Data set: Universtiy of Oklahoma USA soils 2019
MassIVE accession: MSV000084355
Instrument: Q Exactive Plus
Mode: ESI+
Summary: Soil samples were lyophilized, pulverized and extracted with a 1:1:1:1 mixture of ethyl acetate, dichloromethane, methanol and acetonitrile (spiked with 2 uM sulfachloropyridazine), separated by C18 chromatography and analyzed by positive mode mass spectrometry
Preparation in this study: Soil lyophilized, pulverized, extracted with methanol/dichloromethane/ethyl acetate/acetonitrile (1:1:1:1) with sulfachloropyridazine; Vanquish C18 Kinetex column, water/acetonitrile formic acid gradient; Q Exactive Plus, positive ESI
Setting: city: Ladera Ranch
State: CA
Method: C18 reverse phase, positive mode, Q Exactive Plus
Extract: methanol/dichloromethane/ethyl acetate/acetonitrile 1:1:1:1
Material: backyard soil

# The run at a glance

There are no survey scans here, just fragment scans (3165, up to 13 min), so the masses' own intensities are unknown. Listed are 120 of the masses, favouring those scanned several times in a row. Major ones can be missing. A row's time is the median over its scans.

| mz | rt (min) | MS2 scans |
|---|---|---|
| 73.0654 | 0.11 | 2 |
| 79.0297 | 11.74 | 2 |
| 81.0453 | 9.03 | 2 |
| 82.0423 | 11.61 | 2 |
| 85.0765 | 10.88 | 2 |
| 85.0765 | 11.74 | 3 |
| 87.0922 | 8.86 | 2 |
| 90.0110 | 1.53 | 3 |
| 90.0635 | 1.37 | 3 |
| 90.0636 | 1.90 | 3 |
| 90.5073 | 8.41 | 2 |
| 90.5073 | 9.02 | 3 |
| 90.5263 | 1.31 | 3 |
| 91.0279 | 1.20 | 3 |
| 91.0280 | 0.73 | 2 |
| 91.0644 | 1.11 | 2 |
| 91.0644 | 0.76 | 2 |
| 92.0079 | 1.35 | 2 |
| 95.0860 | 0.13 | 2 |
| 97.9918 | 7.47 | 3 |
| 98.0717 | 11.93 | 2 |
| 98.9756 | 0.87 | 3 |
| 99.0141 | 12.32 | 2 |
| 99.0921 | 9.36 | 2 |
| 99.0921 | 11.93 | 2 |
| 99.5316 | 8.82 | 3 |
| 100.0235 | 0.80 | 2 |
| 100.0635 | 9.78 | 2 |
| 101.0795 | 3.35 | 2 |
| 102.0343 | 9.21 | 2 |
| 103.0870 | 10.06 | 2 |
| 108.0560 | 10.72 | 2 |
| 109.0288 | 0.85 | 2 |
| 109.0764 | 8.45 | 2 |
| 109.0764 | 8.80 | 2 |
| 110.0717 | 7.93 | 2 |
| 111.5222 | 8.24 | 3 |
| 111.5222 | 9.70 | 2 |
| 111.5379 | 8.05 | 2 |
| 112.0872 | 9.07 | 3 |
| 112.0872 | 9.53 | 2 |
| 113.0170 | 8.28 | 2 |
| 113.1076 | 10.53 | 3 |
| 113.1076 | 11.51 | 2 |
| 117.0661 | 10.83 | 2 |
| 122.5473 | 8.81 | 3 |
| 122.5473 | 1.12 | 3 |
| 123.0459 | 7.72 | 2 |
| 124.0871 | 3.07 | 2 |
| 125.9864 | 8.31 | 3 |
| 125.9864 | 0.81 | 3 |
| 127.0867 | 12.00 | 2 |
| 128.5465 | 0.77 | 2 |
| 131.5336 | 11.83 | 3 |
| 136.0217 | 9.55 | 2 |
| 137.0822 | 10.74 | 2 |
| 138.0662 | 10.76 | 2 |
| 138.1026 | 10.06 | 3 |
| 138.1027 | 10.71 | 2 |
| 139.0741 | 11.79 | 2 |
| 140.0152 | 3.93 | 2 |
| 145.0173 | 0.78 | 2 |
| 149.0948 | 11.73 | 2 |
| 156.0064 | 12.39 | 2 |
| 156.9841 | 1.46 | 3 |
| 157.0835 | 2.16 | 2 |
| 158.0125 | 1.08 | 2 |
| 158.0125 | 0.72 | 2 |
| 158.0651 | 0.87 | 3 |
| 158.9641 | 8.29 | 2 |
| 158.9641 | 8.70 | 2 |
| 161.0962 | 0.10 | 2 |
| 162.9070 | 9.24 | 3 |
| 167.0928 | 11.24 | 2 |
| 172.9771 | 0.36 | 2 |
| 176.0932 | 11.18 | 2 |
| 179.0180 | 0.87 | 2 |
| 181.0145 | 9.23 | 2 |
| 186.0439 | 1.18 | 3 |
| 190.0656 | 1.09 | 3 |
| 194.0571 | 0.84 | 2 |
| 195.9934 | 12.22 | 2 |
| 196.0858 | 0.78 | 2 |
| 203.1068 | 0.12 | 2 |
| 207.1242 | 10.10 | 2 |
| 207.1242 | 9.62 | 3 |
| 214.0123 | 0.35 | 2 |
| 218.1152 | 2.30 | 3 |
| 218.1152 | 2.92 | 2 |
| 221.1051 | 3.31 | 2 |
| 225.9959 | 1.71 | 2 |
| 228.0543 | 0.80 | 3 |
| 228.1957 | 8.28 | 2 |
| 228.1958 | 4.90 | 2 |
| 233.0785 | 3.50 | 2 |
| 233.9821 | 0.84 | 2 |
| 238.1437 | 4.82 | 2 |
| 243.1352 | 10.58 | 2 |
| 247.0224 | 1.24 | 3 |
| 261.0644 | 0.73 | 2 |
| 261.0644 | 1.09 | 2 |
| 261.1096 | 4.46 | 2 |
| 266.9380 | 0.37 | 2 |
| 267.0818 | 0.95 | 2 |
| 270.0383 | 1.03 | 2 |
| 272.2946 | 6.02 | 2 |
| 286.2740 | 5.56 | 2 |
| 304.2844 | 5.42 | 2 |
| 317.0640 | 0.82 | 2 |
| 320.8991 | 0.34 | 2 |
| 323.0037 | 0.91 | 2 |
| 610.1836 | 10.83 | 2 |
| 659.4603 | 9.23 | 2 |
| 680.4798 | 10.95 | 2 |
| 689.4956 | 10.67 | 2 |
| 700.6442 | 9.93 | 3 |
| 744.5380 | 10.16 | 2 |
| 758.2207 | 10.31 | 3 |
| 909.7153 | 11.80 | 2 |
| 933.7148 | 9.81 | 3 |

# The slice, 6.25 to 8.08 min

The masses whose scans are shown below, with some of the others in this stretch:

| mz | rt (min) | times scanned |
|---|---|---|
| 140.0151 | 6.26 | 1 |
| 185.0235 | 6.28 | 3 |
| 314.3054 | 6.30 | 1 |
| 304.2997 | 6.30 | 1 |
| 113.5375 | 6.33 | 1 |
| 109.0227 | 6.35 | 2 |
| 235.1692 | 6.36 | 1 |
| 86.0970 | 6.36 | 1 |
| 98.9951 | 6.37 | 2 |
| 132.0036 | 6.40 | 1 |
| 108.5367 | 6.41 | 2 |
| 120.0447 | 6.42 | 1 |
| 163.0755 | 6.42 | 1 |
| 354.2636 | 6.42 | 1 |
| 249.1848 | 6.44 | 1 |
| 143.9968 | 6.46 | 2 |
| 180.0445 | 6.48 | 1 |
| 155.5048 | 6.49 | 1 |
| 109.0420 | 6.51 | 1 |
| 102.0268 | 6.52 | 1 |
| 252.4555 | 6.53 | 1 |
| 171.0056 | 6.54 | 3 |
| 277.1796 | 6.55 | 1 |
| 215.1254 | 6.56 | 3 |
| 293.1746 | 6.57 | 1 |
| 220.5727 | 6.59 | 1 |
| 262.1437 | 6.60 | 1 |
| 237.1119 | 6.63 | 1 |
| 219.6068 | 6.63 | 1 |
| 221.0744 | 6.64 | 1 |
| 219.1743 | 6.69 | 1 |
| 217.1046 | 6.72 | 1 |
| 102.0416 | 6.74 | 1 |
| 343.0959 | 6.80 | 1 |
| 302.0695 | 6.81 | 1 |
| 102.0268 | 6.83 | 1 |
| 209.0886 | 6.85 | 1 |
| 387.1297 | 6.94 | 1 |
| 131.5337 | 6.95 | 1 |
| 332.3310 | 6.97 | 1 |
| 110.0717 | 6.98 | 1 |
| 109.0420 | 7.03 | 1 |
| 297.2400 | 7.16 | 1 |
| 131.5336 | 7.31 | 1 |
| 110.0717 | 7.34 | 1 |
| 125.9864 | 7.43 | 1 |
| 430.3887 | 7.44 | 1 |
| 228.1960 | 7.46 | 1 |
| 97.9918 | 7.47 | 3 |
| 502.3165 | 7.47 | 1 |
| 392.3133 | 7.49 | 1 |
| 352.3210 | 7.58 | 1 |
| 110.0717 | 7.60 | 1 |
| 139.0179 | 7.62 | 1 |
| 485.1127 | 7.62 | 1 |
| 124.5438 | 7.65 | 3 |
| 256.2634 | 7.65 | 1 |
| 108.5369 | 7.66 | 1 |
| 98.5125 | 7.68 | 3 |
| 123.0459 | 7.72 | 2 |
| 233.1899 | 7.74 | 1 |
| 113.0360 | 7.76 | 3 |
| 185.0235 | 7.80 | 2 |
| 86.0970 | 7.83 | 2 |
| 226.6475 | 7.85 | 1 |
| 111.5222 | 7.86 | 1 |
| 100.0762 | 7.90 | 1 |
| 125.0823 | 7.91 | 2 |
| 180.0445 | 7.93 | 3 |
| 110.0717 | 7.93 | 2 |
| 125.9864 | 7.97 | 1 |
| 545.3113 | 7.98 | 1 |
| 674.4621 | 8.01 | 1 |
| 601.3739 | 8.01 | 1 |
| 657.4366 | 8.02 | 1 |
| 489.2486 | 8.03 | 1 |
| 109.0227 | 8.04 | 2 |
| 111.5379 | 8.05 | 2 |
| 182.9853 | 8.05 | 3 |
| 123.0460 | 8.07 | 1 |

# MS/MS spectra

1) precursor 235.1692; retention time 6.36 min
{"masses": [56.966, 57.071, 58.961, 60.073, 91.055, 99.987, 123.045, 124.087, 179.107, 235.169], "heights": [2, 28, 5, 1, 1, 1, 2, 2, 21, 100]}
Tentatively 3,5-Ditert-butyl-4-hydroxybenzaldehyde, CC(C)(C)c1cc(C=O)cc(C(C)(C)C)c1O or a related isomer (C15H22O2, [M+H]+). Confidence 0.57.
Ranked candidates for C15H22O2 [M+H]+:
3,5-Ditert-butyl-4-hydroxybenzaldehyde, CC(C)(C)c1cc(C=O)cc(C(C)(C)C)c1O (45%)
3,5-Di-tert-butylsalicylaldehyde, CC(C)(C)c1cc(C=O)c(O)c(C(C)(C)C)c1 (6%)
none of these (49%)

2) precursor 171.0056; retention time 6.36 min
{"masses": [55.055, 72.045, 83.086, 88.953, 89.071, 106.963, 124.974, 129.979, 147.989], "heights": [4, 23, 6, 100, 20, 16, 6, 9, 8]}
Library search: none. Formula: undetermined.

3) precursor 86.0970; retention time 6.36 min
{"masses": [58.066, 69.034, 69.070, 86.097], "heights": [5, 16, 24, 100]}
Likely formula C5H11N ([M+H]+, ion C5H12N+). Confidence 0.90.
Ranked candidates for C5H11N [M+H]+:
Piperidine, C1CCNCC1 (41%)
3-methylbutan-1-imine, CC(C)CC=N (10%)
2-methylbutan-1-imine, CCC(C)C=N (4%)
none of these (45%)

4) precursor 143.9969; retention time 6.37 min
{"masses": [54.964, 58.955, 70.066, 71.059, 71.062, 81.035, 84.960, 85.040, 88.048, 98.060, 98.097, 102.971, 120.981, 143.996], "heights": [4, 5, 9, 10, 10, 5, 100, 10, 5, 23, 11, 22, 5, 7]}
Likely inorganic or metal-containing ion. A better scan would help confirm this. Confidence 0.78.

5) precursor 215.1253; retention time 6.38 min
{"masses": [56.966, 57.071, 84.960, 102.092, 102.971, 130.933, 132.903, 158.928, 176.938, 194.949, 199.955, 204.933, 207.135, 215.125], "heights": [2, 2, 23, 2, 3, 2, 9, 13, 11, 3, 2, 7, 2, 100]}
Likely inorganic or metal-containing ion. Confidence 0.80.

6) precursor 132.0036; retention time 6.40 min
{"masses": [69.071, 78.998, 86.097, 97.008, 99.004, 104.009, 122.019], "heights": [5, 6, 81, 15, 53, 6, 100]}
Probably not a sample metabolite as such: magnesium adduct ion, MgC4H5O2Na+. Confidence 0.94.

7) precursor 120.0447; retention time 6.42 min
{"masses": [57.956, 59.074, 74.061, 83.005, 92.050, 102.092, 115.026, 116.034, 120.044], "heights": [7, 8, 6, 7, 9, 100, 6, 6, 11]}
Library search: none. Formula: undetermined. By mass alone: 92.050 C6H6N+.

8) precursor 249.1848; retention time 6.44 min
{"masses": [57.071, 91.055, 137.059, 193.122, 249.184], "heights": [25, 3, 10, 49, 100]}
[M+H]+ of C16H24O2, probably 3',5'-Bis(tert-butyl)-4'-hydroxyacetophenone, CC(=O)c1cc(C(C)(C)C)c(O)c(C(C)(C)C)c1. Confidence 0.76.
Ranked candidates for C16H24O2 [M+H]+:
3',5'-Bis(tert-butyl)-4'-hydroxyacetophenone, CC(=O)c1cc(C(C)(C)C)c(O)c(C(C)(C)C)c1 (76%)
1-(3,5-ditert-butyl-2-hydroxyphenyl)ethanone, CC(=O)c1cc(C(C)(C)C)cc(C(C)(C)C)c1O (3%)
7-tert-butyl-2,2,8-trimethyl-3,4-dihydrochromen-6-ol, Cc1c2c(cc(O)c1C(C)(C)C)CCC(C)(C)O2 (3%)
none of these (18%)

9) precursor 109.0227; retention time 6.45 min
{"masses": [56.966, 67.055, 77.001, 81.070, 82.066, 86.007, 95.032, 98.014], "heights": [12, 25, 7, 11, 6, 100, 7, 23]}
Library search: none. Formula: undetermined.

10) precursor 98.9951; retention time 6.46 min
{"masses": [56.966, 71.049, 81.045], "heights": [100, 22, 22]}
Likely inorganic or metal-containing ion. A better scan would help confirm this. Confidence 0.78.

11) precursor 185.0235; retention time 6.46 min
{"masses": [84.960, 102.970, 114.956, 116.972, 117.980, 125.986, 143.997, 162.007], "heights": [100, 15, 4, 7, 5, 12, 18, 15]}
Probably not a sample metabolite as such: calcium adduct ion, CaC5H9N2O3+. Confidence 0.93.

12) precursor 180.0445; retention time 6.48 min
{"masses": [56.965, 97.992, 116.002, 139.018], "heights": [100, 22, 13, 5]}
Probably not a sample metabolite as such: calcium adduct ion, CaC6H10N3O+. Confidence 0.90.

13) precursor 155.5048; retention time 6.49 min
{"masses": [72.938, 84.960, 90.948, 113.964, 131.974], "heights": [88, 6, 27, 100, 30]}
Likely inorganic or metal-containing ion. Confidence 0.80.

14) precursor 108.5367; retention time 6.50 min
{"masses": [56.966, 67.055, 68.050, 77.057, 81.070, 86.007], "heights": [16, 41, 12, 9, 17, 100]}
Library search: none. Formula: undetermined.

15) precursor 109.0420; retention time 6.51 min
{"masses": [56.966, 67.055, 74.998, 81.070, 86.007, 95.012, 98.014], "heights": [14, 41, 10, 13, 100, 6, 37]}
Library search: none. Formula: undetermined.

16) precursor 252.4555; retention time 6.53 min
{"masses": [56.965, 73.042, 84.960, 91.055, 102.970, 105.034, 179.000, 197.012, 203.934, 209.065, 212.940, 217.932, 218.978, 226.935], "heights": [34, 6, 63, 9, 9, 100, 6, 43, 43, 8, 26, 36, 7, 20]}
Likely inorganic or metal-containing ion. A better scan would help confirm this. Confidence 0.78.

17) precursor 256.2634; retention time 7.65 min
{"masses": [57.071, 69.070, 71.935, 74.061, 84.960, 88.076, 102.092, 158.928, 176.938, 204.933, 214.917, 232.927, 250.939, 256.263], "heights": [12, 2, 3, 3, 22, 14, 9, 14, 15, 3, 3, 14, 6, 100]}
The ion is C16H34NO+.

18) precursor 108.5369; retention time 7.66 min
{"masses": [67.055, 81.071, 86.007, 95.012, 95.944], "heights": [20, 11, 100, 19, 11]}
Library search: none. Formula: undetermined.

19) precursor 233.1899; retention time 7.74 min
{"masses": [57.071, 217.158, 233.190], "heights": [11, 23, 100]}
Likely formula C16H24O ([M+H]+, ion C16H25O+). Confidence 0.71.

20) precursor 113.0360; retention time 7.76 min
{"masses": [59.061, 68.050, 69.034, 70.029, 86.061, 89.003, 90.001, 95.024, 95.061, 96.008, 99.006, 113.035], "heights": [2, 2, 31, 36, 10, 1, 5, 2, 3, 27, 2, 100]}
[M+H]+ of C4H4N2O2; best candidate, uncertain: Uracil, O=c1cc[nH]c(=O)[nH]1. Confidence 0.52.
Ranked candidates for C4H4N2O2 [M+H]+:
Uracil, O=c1cc[nH]c(=O)[nH]1 (52%)
none of these (48%)

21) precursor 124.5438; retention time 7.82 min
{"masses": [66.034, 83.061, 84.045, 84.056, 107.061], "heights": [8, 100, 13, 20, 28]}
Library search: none. Formula: undetermined.

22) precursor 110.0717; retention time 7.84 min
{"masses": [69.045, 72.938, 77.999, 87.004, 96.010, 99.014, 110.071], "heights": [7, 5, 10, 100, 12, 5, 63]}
Likely formula C5H7N3 ([M+H]+, ion C5H8N3+). Some main peaks are unassigned, so the spectrum may be mixed.

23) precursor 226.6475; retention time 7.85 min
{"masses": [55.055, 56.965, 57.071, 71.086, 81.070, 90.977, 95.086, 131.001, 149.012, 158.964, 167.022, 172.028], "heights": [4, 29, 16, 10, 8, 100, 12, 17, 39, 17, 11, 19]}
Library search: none. Formula: undetermined.

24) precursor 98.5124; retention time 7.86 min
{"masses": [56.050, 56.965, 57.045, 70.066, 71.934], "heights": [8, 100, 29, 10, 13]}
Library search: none. Formula: undetermined.

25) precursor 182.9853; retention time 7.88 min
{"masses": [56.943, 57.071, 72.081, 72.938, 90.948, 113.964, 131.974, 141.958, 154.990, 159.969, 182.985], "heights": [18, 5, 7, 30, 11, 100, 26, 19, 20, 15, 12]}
Likely inorganic or metal-containing ion. Confidence 0.80.

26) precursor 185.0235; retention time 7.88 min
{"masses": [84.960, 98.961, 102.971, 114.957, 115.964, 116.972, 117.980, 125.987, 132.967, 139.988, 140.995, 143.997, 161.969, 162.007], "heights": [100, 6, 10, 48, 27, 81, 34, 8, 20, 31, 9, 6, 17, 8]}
Likely inorganic or metal-containing ion. Confidence 0.80.

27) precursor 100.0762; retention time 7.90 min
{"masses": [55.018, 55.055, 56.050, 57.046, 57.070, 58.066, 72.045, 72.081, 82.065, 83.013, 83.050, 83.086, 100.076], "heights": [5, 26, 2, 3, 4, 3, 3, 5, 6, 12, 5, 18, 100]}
Likely formula C5H9NO ([M+H]+, ion C5H10NO+). Confidence 0.71.

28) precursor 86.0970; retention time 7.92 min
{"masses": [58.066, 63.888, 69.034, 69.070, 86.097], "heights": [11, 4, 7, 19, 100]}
Likely formula C5H11N ([M+H]+, ion C5H12N+). Confidence 0.89.
Ranked candidates for C5H11N [M+H]+:
Piperidine, C1CCNCC1 (40%)
3-methylbutan-1-imine, CC(C)CC=N (10%)
2-methylbutan-1-imine, CCC(C)C=N (4%)
none of these (46%)

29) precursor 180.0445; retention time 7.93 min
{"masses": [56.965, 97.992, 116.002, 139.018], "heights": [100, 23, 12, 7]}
Probably not a sample metabolite as such: calcium adduct ion, CaC6H10N3O+. Confidence 0.90.

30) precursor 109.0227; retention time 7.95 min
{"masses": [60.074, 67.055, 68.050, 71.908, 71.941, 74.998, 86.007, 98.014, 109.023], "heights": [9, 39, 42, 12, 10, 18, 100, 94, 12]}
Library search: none. Formula: undetermined.

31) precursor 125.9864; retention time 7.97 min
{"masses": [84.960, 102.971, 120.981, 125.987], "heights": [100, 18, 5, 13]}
Probably not a sample metabolite as such: calcium adduct ion, CaC3H4NO2+. Confidence 0.65.

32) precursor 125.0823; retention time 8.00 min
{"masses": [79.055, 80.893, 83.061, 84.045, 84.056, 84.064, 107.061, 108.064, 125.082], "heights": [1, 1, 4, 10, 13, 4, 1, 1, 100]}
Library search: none. Formula: undetermined. By mass alone: 84.045 C4H6NO+, 83.061 C4H7N2+. Commonly read as 84.045 (glutamate or glutamine fragment), though other structures fit.

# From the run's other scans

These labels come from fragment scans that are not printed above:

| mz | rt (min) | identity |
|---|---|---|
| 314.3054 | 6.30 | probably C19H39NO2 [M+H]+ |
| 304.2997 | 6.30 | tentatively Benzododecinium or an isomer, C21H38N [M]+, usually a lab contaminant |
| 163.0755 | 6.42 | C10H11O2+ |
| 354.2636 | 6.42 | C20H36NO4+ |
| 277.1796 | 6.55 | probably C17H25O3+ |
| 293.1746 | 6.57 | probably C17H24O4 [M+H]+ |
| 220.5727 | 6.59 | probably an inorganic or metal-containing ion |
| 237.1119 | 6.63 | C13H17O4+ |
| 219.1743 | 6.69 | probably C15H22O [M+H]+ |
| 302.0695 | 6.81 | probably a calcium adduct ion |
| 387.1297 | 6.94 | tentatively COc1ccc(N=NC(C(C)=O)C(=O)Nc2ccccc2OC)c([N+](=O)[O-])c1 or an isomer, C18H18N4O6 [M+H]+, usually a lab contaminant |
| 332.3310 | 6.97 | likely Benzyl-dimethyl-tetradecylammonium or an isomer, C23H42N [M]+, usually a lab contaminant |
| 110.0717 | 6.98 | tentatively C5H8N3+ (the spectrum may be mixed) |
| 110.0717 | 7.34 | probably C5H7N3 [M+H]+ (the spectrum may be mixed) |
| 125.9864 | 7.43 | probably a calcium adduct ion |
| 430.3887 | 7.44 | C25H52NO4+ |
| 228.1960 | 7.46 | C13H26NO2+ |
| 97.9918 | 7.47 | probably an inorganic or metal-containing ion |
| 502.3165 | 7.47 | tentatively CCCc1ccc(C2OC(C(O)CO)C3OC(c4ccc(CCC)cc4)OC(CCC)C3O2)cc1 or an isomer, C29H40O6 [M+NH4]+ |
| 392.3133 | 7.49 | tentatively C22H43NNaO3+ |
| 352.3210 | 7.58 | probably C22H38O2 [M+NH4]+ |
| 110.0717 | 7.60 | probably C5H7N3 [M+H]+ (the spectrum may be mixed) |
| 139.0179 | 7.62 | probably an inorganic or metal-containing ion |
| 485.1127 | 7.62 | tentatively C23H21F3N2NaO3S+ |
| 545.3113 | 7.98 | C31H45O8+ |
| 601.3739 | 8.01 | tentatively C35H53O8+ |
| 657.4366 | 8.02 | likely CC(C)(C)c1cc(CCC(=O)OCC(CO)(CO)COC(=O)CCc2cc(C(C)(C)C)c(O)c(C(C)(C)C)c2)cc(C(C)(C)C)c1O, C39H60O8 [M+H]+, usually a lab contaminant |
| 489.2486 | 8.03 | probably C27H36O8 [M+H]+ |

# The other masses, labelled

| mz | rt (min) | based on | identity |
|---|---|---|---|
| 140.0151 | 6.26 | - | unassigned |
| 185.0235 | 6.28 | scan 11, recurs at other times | probably a calcium adduct ion (perhaps background, or a peak's tail) |
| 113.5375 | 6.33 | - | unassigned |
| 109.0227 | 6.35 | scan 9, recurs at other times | unassigned (perhaps background, or a peak's tail) |
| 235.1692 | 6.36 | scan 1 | tentatively 3,5-Ditert-butyl-4-hydroxybenzaldehyde or an isomer, C15H22O2 [M+H]+, usually a lab contaminant |
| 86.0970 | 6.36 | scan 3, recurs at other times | probably C5H11N [M+H]+ (perhaps background, or a peak's tail) |
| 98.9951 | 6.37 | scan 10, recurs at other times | probably an inorganic or metal-containing ion (perhaps background, or a peak's tail) |
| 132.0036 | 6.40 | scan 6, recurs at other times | probably a magnesium adduct ion (perhaps background, or a peak's tail) |
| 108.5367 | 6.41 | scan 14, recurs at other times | unassigned (perhaps background, or a peak's tail) |
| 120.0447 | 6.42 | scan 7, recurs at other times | unassigned (perhaps background, or a peak's tail) |
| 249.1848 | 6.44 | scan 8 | likely 3',5'-Bis(tert-butyl)-4'-hydroxyacetophenone, C16H24O2 [M+H]+, usually a lab contaminant |
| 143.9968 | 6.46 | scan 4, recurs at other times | probably an inorganic or metal-containing ion (perhaps background, or a peak's tail) |
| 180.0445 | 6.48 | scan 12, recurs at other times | probably a calcium adduct ion (perhaps background, or a peak's tail) |
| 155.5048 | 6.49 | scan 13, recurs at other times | probably an inorganic or metal-containing ion (perhaps background, or a peak's tail) |
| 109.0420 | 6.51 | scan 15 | unassigned |
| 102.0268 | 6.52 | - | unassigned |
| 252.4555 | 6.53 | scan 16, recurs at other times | probably an inorganic or metal-containing ion (perhaps background, or a peak's tail) |
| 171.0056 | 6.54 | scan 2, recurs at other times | unassigned (perhaps background, or a peak's tail) |
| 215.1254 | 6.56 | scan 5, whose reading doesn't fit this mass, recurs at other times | unassigned (perhaps background, or a peak's tail) |
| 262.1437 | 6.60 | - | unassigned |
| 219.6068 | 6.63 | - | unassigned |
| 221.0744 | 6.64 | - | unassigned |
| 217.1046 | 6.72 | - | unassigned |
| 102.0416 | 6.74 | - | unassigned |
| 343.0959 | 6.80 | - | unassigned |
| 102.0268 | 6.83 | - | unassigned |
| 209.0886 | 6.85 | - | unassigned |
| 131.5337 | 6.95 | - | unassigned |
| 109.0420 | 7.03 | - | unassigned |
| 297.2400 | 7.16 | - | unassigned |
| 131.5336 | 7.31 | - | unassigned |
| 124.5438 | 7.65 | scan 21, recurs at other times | unassigned (perhaps background, or a peak's tail) |
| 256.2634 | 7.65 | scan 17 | probably C16H34NO+ |
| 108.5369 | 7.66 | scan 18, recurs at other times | unassigned (perhaps background, or a peak's tail) |
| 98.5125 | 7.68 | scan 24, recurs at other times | unassigned (perhaps background, or a peak's tail) |
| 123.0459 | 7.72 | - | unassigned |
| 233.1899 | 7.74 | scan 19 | probably C16H24O [M+H]+ |
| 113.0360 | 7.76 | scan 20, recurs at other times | tentatively Uracil, C4H4N2O2 [M+H]+ (perhaps background, or a peak's tail) |
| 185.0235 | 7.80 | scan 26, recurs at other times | probably an inorganic or metal-containing ion (perhaps background, or a peak's tail) |
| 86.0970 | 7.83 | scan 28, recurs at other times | probably C5H11N [M+H]+ (perhaps background, or a peak's tail) |
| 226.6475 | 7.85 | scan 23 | unassigned |
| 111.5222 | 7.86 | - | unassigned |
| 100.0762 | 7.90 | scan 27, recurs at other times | probably C5H9NO [M+H]+ (perhaps background, or a peak's tail) |
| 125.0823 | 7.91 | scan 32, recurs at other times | unassigned (perhaps background, or a peak's tail) |
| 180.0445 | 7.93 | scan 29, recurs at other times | probably a calcium adduct ion (perhaps background, or a peak's tail) |
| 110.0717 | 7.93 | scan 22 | probably C5H7N3 [M+H]+ (the spectrum may be mixed) |
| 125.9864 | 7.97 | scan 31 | probably a calcium adduct ion |
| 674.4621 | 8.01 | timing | probably [M+NH4]+ of the molecule that gives 657.4366 (C39H60O8), usually a lab contaminant |
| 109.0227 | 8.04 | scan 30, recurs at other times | unassigned (perhaps background, or a peak's tail) |
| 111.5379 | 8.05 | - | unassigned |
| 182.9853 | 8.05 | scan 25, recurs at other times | probably an inorganic or metal-containing ion (perhaps background, or a peak's tail) |
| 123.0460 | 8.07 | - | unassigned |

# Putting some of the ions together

- At 8.02 min, 2 masses probably come from one molecule, likely CC(C)(C)c1cc(CCC(=O)OCC(CO)(CO)COC(=O)CCc2cc(C(C)(C)C)c(O)c(C(C)(C)C)c2)cc(C(C)(C)C)c1O (C39H60O8), usually a lab contaminant: 657.4366 [M+H]+ and 674.4621 [M+NH4]+.